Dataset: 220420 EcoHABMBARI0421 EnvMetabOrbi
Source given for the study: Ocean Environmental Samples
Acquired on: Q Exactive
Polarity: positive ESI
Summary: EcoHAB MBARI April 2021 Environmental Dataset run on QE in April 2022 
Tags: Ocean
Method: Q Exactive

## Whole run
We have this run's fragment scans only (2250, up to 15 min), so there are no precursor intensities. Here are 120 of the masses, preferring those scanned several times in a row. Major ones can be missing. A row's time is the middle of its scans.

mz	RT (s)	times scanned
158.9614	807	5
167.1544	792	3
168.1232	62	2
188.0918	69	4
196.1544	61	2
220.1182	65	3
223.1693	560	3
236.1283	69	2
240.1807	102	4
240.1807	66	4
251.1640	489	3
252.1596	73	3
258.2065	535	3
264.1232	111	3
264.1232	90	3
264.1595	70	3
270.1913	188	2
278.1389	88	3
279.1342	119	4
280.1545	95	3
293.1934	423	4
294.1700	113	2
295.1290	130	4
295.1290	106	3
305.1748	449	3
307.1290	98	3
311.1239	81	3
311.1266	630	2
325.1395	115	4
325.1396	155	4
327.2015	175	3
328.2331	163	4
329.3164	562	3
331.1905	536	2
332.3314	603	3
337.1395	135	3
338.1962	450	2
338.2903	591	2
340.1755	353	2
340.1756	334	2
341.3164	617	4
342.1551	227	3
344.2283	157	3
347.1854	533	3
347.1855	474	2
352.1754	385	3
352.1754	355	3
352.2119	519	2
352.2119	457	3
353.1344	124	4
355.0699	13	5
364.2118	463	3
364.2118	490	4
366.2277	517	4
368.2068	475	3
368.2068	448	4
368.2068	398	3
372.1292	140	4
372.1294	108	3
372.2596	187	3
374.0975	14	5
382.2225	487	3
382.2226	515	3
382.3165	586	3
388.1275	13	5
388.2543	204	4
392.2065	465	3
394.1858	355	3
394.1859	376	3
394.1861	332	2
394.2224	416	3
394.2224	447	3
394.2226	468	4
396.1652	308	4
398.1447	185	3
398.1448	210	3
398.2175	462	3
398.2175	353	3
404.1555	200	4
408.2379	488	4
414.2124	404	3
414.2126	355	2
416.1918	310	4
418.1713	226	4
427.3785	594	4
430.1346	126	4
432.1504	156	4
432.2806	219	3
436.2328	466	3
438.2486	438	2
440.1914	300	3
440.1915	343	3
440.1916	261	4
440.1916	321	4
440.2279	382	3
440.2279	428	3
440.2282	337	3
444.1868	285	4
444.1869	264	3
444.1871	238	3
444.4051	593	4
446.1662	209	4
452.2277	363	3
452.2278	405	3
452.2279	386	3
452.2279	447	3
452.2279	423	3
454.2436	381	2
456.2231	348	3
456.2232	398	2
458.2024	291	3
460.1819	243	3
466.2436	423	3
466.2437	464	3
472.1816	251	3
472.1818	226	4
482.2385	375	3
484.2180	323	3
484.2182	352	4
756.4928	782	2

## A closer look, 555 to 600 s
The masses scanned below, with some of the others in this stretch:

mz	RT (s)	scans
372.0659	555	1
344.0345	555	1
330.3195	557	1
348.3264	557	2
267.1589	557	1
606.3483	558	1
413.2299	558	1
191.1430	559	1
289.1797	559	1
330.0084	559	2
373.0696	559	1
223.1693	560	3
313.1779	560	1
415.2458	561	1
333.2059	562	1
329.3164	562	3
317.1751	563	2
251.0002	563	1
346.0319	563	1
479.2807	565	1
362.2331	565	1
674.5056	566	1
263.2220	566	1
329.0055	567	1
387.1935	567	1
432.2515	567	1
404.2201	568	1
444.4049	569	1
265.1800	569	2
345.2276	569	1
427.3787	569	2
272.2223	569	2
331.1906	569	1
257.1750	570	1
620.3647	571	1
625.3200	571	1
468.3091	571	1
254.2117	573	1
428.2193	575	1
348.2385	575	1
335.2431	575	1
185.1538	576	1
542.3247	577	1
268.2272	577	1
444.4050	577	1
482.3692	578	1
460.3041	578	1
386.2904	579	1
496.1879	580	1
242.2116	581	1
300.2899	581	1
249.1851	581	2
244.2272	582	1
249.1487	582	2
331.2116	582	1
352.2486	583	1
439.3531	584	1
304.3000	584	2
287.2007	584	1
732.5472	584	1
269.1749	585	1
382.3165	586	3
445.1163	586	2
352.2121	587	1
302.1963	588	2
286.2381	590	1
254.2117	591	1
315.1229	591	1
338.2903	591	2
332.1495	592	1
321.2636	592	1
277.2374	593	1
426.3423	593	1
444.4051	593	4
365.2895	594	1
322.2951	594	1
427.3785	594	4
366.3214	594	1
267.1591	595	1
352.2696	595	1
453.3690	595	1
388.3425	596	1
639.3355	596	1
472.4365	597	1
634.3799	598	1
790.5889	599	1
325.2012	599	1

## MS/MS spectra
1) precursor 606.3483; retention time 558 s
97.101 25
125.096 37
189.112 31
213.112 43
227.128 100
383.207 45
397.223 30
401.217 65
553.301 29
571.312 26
Tentative composition C29H52NO12+.
Peak assignments:
  571.312 C29H47O11+
  553.301 C29H45O10+
  401.217 C20H33O8+
  397.223 C21H33O7+
  383.207 C20H31O7+
  227.128 C12H19O4+
  213.112 C11H17O4+
  189.112 C9H17O4+
  125.096 C8H13O+
  97.101 C7H13+

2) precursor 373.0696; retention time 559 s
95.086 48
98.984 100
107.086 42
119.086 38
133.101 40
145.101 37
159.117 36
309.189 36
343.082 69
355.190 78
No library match. No formula scored well. Low-mass fragments fit 159.117 C12H15+, 145.101 C11H13+, 133.101 C10H13+, 119.086 C9H11+, 107.086 C8H11+, 95.086 C7H11+.

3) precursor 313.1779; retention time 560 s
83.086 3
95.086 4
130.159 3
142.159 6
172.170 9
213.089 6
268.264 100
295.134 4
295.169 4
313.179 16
Tentative composition C20H25O3+. Much of the strong signal is not assigned to this ion.

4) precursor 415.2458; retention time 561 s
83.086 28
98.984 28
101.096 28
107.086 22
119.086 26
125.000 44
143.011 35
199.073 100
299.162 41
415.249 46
Likely bis(2-butoxyethyl) 2-(3-hydroxybutoxy)ethyl phosphate, CCCCOCCOP(=O)(OCCOCCCC)OCCOCCC(C)O or a close isomer (C18H39O8P, [M+H]+). Confidence 0.77. Likely class: Organic phosphoric acids and derivatives.
Peak assignments:
  415.249 precursor
  299.162 C12H28O6P+
  199.073 C6H16O5P+
  143.011 C2H8O5P+
  125.000 C2H6O4P+
  119.086 C9H11+
  107.086 C8H11+
  101.096 C6H13O+
  98.984 H4O4P+
  83.086 C6H11+

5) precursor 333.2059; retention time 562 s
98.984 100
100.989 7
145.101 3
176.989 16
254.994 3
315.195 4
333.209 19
Ion formula C20H29O4+; adduct and structure open. Much of the strong signal is not assigned to this ion.

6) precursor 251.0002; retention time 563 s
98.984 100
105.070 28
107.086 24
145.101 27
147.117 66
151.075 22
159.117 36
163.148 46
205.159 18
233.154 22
Tentative composition C6H14Cl2O4P+. Much of the strong signal is not assigned to this ion.

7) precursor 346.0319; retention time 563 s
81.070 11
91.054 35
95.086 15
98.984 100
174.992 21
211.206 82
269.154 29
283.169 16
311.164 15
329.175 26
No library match. No formula scored well. Low-mass fragments fit 95.086 C7H11+, 91.054 C7H7+, 81.070 C6H9+.

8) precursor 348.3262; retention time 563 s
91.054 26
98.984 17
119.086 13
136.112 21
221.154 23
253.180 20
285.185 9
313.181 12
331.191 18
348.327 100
Tentative composition C23H42NO+. Confidence 0.87.
Peak assignments:
  348.327 precursor
  136.112 C9H14N+
  119.086 C9H11+
  91.054 C7H7+

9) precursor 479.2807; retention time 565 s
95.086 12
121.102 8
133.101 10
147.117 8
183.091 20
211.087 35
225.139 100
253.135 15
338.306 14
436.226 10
Likely formula C31H34N4O ([M+H]+, ion C31H35N4O+). Confidence 0.90. Likely class: Benzene and substituted derivatives.
Peak assignments:
  225.139 C15H17N2+
  211.087 C13H11N2O+
  183.091 C12H11N2+
  147.117 C11H15+
  133.101 C10H13+
  121.102 C9H13+
  95.086 C7H11+

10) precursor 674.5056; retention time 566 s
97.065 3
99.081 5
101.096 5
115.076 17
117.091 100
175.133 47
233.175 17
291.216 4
[M+NH4]+ of C33H68O12, probably PPG (11), CC(O)COC(C)COC(C)COC(C)COC(C)COC(C)COC(C)COC(C)COC(C)COC(C)COC(C)CO. Confidence 0.71. Likely class: Organooxygen compounds.
Peak assignments:
  291.216 C15H31O5+
  233.175 C12H25O4+
  175.133 C9H19O3+
  117.091 C6H13O2+
  115.076 C6H11O2+
  101.096 C6H13O+
  99.081 C6H11O+
Possible structures for C33H68O12 [M+NH4]+ (probability):
  PPG (11), CC(O)COC(C)COC(C)COC(C)COC(C)COC(C)COC(C)COC(C)COC(C)COC(C)COC(C)CO (0.71)
  other (0.29)

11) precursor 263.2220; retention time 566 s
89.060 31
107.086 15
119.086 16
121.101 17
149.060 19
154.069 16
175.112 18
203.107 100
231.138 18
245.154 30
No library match. No formula scored well. Low-mass fragments fit 89.060 C4H9O2+.

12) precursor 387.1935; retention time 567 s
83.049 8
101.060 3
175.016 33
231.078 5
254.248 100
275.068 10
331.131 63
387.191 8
Likely formula C21H26N2O5 ([M+H]+, ion C21H27N2O5+). Much of the strong signal is not assigned to this ion.

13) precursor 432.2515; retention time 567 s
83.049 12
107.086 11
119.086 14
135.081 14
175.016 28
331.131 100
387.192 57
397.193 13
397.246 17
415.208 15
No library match. Candidate ion formulas, none certain: C21H39NO6P+ 0.17. Low-mass fragments fit 135.081 C9H11O+, 119.086 C9H11+, 107.086 C8H11+, 83.049 C5H7O+.

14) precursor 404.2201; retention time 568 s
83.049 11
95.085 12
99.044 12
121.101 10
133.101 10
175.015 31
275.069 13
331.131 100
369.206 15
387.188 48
Elutes with scan 12, and together they fit one molecule, C21H26N2O5, as [M+H]+ there and [M+NH4]+ here. Without that clue: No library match. No formula scored well. Low-mass fragments fit 133.101 C10H13+, 121.101 C9H13+, 99.044 C5H7O2+, 95.085 C7H11+, 83.049 C5H7O+.

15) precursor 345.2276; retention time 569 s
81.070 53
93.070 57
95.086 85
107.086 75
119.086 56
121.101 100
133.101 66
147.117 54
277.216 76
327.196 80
Tentative composition C18H33O6+. Confidence 0.54.
Peak assignments:
  147.117 C11H15+
  133.101 C10H13+
  121.101 C9H13+
  119.086 C9H11+
  107.086 C8H11+
  95.086 C7H11+
  93.070 C7H9+
  81.070 C6H9+

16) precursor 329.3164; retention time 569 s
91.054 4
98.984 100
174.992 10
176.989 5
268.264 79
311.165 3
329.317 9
Ion formula C19H41N2O2+; adduct and structure open. Much of the strong signal is not assigned to this ion.

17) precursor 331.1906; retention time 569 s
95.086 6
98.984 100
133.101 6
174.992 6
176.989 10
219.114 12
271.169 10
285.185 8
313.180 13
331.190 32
Ion formula C20H27O4+; adduct and structure open. Much of the strong signal is not assigned to this ion.

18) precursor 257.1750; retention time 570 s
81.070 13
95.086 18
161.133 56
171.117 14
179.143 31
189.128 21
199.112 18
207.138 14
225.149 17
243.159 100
A weak lead: FA 13:2;O2 methyl ester, C14H24O4, [M+H]+. Confidence 0.56.
Peak assignments:
  243.159 C13H23O4+
  225.149 C13H21O3+
  207.138 C13H19O2+
  189.128 C13H17O+
  179.143 C12H19O+
  171.117 C13H15+
  161.133 C12H17+
  95.086 C7H11+
  81.070 C6H9+

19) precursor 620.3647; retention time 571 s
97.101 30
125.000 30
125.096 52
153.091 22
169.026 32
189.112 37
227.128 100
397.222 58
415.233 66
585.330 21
Tentative composition C30H54NO12+.
Peak assignments:
  415.233 C21H35O8+
  397.222 C21H33O7+
  227.128 C12H19O4+
  189.112 C9H17O4+
  153.091 C9H13O2+
  125.096 C8H13O+
  97.101 C7H13+

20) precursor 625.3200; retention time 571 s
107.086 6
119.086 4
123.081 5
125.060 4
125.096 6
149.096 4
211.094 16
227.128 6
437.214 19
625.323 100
Tentative composition C30H50NaO12+.
Peak assignments:
  625.323 precursor
  437.214 C21H34NaO8+
  227.128 C12H19O4+
  211.094 C9H16NaO4+
  149.096 C10H13O+
  125.096 C8H13O+
  125.060 C7H9O2+
  123.081 C8H11O+
  119.086 C9H11+
  107.086 C8H11+

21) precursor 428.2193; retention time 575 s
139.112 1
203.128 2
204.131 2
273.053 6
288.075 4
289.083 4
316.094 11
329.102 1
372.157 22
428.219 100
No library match. No formula scored well. Mass differences fit C4H8 to 372.157. Low-mass fragments fit 139.112 C9H15O+.

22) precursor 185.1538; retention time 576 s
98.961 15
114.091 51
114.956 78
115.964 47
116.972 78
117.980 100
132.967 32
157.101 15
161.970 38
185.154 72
Likely inorganic or metal-containing ion. Confidence 0.80.

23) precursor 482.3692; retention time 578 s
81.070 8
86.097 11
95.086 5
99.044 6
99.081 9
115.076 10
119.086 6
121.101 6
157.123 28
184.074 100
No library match. No formula scored well. Low-mass fragments fit 157.123 C9H17O2+, 121.101 C9H13+, 119.086 C9H11+, 115.076 C6H11O2+, 99.081 C6H11O+, 99.044 C5H7O2+, 95.086 C7H11+, 86.097 C5H12N+, 81.070 C6H9+.

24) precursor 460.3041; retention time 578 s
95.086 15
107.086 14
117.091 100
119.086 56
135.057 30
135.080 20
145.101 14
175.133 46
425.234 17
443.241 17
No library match. No formula scored well. Low-mass fragments fit 145.101 C11H13+, 135.080 C9H11O+, 119.086 C9H11+, 117.091 C6H13O2+, 107.086 C8H11+, 95.086 C7H11+.

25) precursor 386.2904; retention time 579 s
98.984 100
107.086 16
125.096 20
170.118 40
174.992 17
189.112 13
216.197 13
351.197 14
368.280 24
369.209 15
Tentative composition C21H40NO5+. Confidence 0.85.
Peak assignments:
  368.280 C21H38NO4+
  216.197 C12H26NO2+
  189.112 C9H17O4+
  170.118 C9H16NO2+
  125.096 C8H13O+
  107.086 C8H11+

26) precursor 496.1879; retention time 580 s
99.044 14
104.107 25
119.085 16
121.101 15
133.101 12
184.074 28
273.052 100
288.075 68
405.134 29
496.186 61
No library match. Candidate ion formulas, none certain: C27H31NO6P+ 0.14. Low-mass fragments fit 133.101 C10H13+, 121.101 C9H13+, 119.085 C9H11+, 104.107 C5H14NO+, 99.044 C5H7O2+.

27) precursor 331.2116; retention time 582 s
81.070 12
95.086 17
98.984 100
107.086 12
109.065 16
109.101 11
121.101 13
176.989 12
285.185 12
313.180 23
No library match. No formula scored well. Low-mass fragments fit 121.101 C9H13+, 109.101 C8H13+, 109.065 C7H9O+, 107.086 C8H11+, 95.086 C7H11+, 81.070 C6H9+.

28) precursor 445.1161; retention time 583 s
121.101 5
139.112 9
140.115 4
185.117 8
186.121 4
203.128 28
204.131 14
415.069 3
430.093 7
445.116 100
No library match. No formula scored well. Low-mass fragments fit 139.112 C9H15O+, 121.101 C9H13+.

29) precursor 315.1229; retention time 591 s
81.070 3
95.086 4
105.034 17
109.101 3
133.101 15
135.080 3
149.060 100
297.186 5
Likely Diethylene glycol dibenzoate, O=C(OCCOCCOC(=O)c1ccccc1)c1ccccc1 or a close isomer (C18H18O5, [M+H]+). Confidence 0.76.
Peak assignments:
  149.060 C9H9O2+
  133.101 C10H13+
  105.034 C7H5O+
  95.086 C7H11+
Possible structures for C18H18O5 [M+H]+ (probability):
  Diethylene glycol dibenzoate, O=C(OCCOCCOC(=O)c1ccccc1)c1ccccc1 (0.30)
  other (0.70)

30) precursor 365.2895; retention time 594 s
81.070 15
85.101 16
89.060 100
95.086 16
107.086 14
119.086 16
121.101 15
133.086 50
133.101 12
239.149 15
Tentative composition C19H41O6+. Another ion of the same compound would help confirm this. Confidence 0.84.
Peak assignments:
  239.149 C10H23O6+
  133.101 C10H13+
  133.086 C6H13O3+
  121.101 C9H13+
  119.086 C9H11+
  107.086 C8H11+
  95.086 C7H11+
  89.060 C4H9O2+
  85.101 C6H13+
  81.070 C6H9+

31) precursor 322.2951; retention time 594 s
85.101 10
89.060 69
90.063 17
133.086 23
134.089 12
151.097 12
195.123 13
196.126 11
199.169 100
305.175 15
Tentative composition C17H40NO4+. Much of the strong signal is not assigned to this ion.

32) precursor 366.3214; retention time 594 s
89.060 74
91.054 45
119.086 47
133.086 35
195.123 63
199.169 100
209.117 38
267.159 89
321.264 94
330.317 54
Likely formula C19H40O5 ([M+NH4]+, ion C19H44NO5+). Confidence 0.90. Likely class: Organooxygen compounds. A better scan would help confirm this.
Peak assignments:
  321.264 C17H37O5+
  199.169 C12H23O2+
  195.123 C8H19O5+
  119.086 C9H11+
  91.054 C7H7+
Possible structures for C19H40O5 [M+NH4]+ (probability):
  2-[2-[2-(2-undecoxyethoxy)ethoxy]ethoxy]ethanol, CCCCCCCCCCCOCCOCCOCCOCCO (0.18)
  other (0.82)

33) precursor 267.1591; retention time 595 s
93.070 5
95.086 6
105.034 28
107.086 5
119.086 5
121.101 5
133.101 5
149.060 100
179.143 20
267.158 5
Tentatively 2-(2-butoxyethoxy)ethyl benzoate, CCCCOCCOCCOC(=O)c1ccccc1 or a related isomer (C15H22O4, [M+H]+). Confidence 0.50. Likely class: Benzene and substituted derivatives.
Peak assignments:
  267.158 precursor
  179.143 C12H19O+
  149.060 C9H9O2+
  133.101 C10H13+
  121.101 C9H13+
  119.086 C9H11+
  107.086 C8H11+
  105.034 C7H5O+
  95.086 C7H11+
  93.070 C7H9+
Possible structures for C15H22O4 [M+H]+ (probability):
  2-(2-butoxyethoxy)ethyl benzoate, CCCCOCCOCCOC(=O)c1ccccc1 (0.26)
  other (0.74)

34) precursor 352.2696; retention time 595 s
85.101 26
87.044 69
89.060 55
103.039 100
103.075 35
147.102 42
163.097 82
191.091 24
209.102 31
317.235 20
Likely formula C17H34O6 ([M+NH4]+, ion C17H38NO6+). Confidence 0.96.
Peak assignments:
  209.102 C8H17O6+
  191.091 C8H15O5+
  163.097 C7H15O4+
  147.102 C7H15O3+
  103.075 C5H11O2+
  103.039 C4H7O3+
  89.060 C4H9O2+
  87.044 C4H7O2+
  85.101 C6H13+
Possible structures for C17H34O6 [M+NH4]+ (probability):
  2-[2-[2-(2-nonoxyethoxy)ethoxy]ethoxy]acetic acid, CCCCCCCCCOCCOCCOCCOCC(=O)O (0.44)
  other (0.56)

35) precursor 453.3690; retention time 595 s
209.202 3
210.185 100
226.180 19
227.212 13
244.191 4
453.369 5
Tentative composition C26H49N2O4+. Confidence 0.87.
Peak assignments:
  453.369 precursor
  227.212 C13H27N2O+
  226.180 C13H24NO2+
  210.185 C13H24NO+

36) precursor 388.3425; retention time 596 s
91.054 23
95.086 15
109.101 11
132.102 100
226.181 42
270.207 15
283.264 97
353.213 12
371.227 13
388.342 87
Likely formula C22H45NO4 ([M+H]+, ion C22H46NO4+). Confidence 0.93. Likely class: Fatty Acyls.
Peak assignments:
  388.342 precursor
  283.264 C18H35O2+
  132.102 C6H14NO2+
  109.101 C8H13+
  95.086 C7H11+
  91.054 C7H7+
Possible structures for C22H45NO4 [M+H]+ (probability):
  2-[bis(2-hydroxyethyl)amino]ethyl hexadecanoate, CCCCCCCCCCCCCCCC(=O)OCCN(CCO)CCO (0.18)
  other (0.82)

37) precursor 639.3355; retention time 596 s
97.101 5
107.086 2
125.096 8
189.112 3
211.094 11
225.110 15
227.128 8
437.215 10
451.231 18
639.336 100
Likely formula C31H52O12 ([M+Na]+, ion C31H52NaO12+). Confidence 0.99. Likely class: Glycerolipids.
Peak assignments:
  639.336 precursor
  451.231 C22H36NaO8+
  437.215 C21H34NaO8+
  227.128 C12H19O4+
  225.110 C10H18NaO4+
  211.094 C9H16NaO4+
  189.112 C9H17O4+
  125.096 C8H13O+
  107.086 C8H11+
  97.101 C7H13+

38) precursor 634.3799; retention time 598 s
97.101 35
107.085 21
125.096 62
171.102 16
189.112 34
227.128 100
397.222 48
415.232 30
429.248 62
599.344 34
Elutes with scan 37, and together they fit one molecule, C31H52O12, as [M+Na]+ there and [M+NH4]+ here. That would make the ion C31H56NO12+.
Peak assignments:
  599.344 C31H51O11+
  429.248 C22H37O8+
  415.232 C21H35O8+
  397.222 C21H33O7+
  227.128 C12H19O4+
  189.112 C9H17O4+
  171.102 C9H15O3+
  125.096 C8H13O+
  107.085 C8H11+
  97.101 C7H13+

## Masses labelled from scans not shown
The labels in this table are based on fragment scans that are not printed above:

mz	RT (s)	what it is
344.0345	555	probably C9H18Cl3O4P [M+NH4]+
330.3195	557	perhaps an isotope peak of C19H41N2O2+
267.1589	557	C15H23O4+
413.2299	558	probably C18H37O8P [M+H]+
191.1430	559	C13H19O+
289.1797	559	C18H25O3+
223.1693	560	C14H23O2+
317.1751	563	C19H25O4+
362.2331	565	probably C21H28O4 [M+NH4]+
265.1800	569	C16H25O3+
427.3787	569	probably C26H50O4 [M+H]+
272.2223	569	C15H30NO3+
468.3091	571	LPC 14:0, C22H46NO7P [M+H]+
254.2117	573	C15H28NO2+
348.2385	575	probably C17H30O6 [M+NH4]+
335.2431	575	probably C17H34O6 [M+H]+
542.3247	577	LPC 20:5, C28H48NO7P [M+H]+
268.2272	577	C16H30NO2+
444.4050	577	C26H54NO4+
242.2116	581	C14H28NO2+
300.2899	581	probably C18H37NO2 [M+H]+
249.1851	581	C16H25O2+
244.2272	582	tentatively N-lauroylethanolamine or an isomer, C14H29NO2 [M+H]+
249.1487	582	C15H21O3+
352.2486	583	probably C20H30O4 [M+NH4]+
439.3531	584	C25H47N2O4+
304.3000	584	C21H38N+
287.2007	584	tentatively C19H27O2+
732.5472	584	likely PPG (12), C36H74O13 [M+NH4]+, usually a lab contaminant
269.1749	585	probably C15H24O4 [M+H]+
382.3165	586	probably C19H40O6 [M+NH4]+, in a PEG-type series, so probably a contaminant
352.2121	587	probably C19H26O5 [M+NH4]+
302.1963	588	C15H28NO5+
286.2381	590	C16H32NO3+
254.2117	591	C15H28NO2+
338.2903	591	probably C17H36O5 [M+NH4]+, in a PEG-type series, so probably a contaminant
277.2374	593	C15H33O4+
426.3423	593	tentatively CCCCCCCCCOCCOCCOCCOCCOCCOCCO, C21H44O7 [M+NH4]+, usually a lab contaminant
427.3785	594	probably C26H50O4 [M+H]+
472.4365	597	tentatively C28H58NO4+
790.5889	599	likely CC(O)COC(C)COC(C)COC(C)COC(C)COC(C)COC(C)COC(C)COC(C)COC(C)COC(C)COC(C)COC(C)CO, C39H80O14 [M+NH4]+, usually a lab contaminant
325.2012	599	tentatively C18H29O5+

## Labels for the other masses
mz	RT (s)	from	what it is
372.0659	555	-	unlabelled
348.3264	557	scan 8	tentatively C23H42NO+
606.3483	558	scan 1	tentatively C29H52NO12+
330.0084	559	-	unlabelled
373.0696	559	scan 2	unlabelled
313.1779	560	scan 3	tentatively C20H25O3+ (the spectrum may be mixed)
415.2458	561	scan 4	likely bis(2-butoxyethyl) 2-(3-hydroxybutoxy)ethyl phosphate or an isomer, C18H39O8P [M+H]+, usually a lab contaminant
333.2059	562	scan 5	probably C20H29O4+ (the spectrum may be mixed)
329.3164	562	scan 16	probably C19H41N2O2+ (the spectrum may be mixed)
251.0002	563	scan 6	tentatively C6H14Cl2O4P+ (the spectrum may be mixed)
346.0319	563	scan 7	unlabelled
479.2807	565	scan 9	probably C31H34N4O [M+H]+
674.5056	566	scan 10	likely PPG (11), C33H68O12 [M+NH4]+, usually a lab contaminant
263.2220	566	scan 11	unlabelled
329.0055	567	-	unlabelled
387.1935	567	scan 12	probably C21H26N2O5 [M+H]+ (the spectrum may be mixed)
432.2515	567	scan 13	unlabelled
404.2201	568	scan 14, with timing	probably [M+NH4]+ of the molecule that gives 387.1935 (C21H26N2O5)
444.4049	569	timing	probably [M+NH4]+ of the molecule that gives 427.3787 (C26H50O4)
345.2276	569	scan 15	tentatively C18H33O6+
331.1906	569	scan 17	probably C20H27O4+ (the spectrum may be mixed)
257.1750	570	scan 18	tentatively FA 13:2;O2 methyl ester, C14H24O4 [M+H]+
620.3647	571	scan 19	tentatively C30H54NO12+
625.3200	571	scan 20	tentatively C30H50NaO12+
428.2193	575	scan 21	unlabelled
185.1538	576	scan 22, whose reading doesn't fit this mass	unlabelled
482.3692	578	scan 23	unlabelled
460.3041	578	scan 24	unlabelled
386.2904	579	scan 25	tentatively C21H40NO5+
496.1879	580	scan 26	unlabelled
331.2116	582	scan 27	unlabelled
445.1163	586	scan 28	unlabelled
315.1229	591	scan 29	likely Diethylene glycol dibenzoate or an isomer, C18H18O5 [M+H]+, usually a lab contaminant
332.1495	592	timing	probably [M+NH4]+ of the molecule that gives 315.1229 (likely Diethylene glycol dibenzoate or an isomer), usually a lab contaminant
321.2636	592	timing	probably [M+H]+ of the molecule that gives 338.2903 (C17H36O5), in a PEG-type series, so probably a contaminant
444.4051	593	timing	probably [M+NH4]+ of the molecule that gives 427.3785 (C26H50O4)
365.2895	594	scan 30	tentatively C19H41O6+
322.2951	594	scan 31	tentatively C17H40NO4+ (the spectrum may be mixed)
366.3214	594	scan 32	probably C19H40O5 [M+NH4]+
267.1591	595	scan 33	tentatively 2-(2-butoxyethoxy)ethyl benzoate or an isomer, C15H22O4 [M+H]+, usually a lab contaminant
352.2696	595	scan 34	probably C17H34O6 [M+NH4]+
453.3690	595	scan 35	tentatively C26H49N2O4+
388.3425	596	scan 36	probably C22H45NO4 [M+H]+
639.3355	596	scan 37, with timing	probably [M+Na]+ of the molecule that gives 634.3799 (C31H52O12)
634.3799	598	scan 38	probably C31H52O12 [M+NH4]+

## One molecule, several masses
- At 567 s, 2 masses probably come from one molecule, C21H26N2O5: 387.1935 [M+H]+ and 404.2201 [M+NH4]+.
- At 569 s, 2 masses probably come from one molecule, C26H50O4: 427.3787 [M+H]+ and 444.4049 [M+NH4]+.
- At 591 s, 2 masses probably come from one molecule, likely Diethylene glycol dibenzoate or an isomer (C18H18O5), usually a lab contaminant: 315.1229 [M+H]+ and 332.1495 [M+NH4]+.
- At 591 s, 2 masses probably come from one molecule, C17H36O5, in a PEG-type series, so probably a contaminant: 338.2903 [M+NH4]+ and 321.2636 [M+H]+.
- At 594 s, 2 masses probably come from one molecule, C26H50O4: 427.3785 [M+H]+ and 444.4051 [M+NH4]+.
- At 598 s, 2 masses probably come from one molecule, C31H52O12: 634.3799 [M+NH4]+ and 639.3355 [M+Na]+.